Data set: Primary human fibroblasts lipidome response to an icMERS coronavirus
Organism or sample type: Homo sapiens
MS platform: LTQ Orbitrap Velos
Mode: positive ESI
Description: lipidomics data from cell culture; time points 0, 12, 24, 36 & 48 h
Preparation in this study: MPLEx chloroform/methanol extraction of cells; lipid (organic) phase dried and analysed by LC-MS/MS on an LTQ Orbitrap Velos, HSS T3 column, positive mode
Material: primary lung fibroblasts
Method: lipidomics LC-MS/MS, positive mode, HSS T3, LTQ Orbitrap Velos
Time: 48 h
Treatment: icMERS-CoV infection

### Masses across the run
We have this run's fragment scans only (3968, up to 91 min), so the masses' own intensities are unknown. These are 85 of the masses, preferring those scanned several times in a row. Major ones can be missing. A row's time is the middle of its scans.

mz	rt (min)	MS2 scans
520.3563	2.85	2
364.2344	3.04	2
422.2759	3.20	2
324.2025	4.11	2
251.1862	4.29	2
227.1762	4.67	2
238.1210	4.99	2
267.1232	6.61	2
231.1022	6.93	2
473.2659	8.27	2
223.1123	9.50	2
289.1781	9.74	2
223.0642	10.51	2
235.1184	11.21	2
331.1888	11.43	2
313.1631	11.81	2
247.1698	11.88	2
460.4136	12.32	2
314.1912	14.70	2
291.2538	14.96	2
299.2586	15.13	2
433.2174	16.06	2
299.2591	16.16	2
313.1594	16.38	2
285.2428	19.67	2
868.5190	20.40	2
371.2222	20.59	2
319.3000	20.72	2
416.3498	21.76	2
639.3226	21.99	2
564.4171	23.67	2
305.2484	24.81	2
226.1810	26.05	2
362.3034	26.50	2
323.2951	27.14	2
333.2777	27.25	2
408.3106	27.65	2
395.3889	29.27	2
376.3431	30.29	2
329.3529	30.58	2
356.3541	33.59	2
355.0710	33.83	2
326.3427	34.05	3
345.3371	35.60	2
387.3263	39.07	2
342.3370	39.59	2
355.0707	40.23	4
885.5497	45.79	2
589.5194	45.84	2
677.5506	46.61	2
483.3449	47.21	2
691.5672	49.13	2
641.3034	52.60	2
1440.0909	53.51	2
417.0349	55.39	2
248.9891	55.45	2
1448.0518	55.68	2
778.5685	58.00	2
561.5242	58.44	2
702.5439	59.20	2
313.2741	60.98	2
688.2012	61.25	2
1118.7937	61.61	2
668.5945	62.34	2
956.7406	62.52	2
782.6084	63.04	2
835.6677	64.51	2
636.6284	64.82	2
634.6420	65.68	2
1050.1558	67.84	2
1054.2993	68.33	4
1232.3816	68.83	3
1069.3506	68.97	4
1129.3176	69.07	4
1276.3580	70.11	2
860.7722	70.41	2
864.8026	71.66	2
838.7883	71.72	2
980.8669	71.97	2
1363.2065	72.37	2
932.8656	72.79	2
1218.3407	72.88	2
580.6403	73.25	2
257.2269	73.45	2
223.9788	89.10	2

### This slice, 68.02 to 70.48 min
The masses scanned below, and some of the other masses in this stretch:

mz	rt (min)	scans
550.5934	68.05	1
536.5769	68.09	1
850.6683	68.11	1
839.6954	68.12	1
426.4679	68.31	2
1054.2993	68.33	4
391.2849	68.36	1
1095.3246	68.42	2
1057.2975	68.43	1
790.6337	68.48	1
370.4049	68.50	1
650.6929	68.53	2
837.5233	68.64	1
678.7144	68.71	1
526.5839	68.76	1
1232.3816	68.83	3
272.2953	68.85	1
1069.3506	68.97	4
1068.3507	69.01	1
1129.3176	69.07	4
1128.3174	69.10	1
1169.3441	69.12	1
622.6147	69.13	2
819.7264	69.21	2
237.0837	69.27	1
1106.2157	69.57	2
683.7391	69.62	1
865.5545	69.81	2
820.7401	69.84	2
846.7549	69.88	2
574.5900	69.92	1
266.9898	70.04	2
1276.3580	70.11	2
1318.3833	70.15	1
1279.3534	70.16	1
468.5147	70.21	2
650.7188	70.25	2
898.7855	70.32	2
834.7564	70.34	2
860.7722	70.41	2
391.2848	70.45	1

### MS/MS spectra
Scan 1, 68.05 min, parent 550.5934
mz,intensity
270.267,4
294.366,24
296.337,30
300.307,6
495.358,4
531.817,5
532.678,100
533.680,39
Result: Best ion formula, uncertain: C37H76NO+. A better scan would help confirm this.

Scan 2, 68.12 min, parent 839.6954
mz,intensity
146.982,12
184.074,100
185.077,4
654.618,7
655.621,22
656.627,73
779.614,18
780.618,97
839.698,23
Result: Best ion formula, uncertain: C47H95N2NaO6P+. The selected precursor is its M+2 isotope peak.

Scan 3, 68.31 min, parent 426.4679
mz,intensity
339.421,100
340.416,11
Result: Composition C28H60NO+; not identified further. A better scan would help confirm this. Some main peaks are unassigned, so the spectrum may be mixed.

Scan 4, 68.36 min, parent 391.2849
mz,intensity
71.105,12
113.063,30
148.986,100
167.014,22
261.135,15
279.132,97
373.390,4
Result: Best ion formula, uncertain: C24H39O4+. A better scan would help confirm this. Some main peaks are unassigned, so the spectrum may be mixed.

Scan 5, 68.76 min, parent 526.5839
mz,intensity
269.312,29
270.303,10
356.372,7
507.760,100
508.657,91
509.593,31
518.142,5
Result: Reads as inorganic or metal-containing ion.

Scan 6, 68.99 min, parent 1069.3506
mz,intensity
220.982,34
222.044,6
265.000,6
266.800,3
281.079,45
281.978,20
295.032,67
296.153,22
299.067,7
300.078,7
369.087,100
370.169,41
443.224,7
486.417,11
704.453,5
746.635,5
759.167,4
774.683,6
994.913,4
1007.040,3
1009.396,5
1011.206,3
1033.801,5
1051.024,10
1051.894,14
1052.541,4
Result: Reads as siloxane background ion. A better scan would help confirm this.

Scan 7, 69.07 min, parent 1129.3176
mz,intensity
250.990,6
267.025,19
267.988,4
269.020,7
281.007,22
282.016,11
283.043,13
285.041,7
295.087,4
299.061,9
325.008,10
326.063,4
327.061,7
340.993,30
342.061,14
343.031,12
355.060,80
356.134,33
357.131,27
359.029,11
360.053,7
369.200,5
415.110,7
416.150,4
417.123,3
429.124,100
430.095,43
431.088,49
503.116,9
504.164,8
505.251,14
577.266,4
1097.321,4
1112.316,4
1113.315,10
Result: Reads as siloxane background ion. A better scan would help confirm this.

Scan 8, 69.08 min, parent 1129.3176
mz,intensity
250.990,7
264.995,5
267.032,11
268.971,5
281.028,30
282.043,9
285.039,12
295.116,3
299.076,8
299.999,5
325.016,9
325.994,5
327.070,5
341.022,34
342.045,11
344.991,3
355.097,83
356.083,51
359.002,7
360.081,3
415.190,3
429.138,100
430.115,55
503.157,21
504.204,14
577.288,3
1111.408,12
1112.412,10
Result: Reads as siloxane background ion. A better scan would help confirm this.

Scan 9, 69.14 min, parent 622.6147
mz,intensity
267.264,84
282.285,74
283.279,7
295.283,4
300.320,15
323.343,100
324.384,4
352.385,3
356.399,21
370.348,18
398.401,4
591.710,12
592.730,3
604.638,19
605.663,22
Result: Best ion formula, uncertain: C40H80NO3+. Some main peaks are unassigned, so the spectrum may be mixed.

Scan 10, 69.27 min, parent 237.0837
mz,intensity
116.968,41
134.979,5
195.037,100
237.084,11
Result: Reads as inorganic or metal-containing ion.

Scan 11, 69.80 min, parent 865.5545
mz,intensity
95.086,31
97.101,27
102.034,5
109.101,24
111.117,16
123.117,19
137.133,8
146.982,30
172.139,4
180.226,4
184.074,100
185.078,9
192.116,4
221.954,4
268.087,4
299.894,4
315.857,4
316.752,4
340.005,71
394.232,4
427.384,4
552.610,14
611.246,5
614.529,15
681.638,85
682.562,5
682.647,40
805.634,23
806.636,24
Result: Fragments with one fitting formula: 137.133 C10H17+, 123.117 C9H15+, 111.117 C8H15+, 109.101 C8H13+, 97.101 C7H13+, 95.086 C7H11+. Formula: undetermined. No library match.

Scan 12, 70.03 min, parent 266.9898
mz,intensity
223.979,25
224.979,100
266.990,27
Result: Reads as inorganic or metal-containing ion.

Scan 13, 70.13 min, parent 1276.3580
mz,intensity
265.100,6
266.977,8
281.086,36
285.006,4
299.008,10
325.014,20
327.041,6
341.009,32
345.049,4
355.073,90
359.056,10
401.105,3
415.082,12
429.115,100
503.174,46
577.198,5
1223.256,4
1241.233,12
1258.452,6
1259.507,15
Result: Reads as siloxane background ion. A better scan would help confirm this.

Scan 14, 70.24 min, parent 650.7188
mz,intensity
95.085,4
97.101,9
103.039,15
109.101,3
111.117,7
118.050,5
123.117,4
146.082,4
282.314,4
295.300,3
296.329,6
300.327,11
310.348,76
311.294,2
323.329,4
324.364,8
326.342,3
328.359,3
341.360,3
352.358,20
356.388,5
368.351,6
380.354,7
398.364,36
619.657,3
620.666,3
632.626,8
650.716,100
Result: Reads as inorganic or metal-containing ion. A better scan would help confirm this.

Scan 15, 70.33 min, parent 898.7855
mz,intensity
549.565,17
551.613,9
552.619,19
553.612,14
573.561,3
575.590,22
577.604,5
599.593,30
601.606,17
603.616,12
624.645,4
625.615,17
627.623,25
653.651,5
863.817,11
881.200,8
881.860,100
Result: Best ion formula, uncertain: C57H104NO6+.

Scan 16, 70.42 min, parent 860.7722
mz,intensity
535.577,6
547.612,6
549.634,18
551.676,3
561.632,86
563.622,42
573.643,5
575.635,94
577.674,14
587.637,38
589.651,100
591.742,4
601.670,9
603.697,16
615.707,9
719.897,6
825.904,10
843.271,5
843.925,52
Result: Best ion formula, uncertain: C54H102NO6+.
Peak formulas, by exact mass: m/z 549.634 C39H81+; m/z 561.632 C40H81+

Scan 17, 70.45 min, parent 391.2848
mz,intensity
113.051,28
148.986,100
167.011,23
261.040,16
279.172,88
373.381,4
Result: Best ion formula, uncertain: C24H39O4+. A better scan would help confirm this. Some main peaks are unassigned, so the spectrum may be mixed.

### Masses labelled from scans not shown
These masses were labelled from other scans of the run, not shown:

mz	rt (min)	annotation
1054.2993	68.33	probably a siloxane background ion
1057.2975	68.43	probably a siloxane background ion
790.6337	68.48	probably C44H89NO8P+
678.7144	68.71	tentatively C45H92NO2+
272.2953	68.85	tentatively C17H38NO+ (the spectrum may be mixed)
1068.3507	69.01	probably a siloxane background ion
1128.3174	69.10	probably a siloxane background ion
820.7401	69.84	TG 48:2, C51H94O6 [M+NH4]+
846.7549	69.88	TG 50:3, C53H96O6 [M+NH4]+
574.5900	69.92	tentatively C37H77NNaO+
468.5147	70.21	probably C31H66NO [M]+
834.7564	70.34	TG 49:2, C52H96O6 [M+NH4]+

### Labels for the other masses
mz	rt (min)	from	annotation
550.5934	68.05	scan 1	tentatively C37H76NO+
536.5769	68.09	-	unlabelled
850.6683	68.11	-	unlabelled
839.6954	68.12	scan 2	perhaps an isotope peak of C47H95N2NaO6P+
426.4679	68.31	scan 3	probably C28H60NO+ (the spectrum may be mixed)
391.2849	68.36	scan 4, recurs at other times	tentatively C24H39O4+ (the spectrum may be mixed) (perhaps background, or a peak's tail)
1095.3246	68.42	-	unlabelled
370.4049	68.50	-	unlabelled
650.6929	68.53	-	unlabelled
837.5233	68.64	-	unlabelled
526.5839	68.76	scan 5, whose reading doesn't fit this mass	unlabelled
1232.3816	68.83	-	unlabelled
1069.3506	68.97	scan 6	probably a siloxane background ion
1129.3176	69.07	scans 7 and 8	probably a siloxane background ion
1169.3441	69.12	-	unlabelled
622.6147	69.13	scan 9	tentatively C40H80NO3+ (the spectrum may be mixed)
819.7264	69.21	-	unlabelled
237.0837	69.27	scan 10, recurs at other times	probably an inorganic or metal-containing ion (perhaps background, or a peak's tail)
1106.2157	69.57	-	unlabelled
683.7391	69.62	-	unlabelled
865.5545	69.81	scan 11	unlabelled
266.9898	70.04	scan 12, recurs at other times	probably an inorganic or metal-containing ion (perhaps background, or a peak's tail)
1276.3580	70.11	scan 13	probably a siloxane background ion
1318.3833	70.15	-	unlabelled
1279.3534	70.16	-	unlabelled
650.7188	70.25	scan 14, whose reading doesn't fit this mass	unlabelled
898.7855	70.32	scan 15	tentatively C57H104NO6+
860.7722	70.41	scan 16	tentatively C54H102NO6+
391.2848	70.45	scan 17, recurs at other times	tentatively C24H39O4+ (the spectrum may be mixed) (perhaps background, or a peak's tail)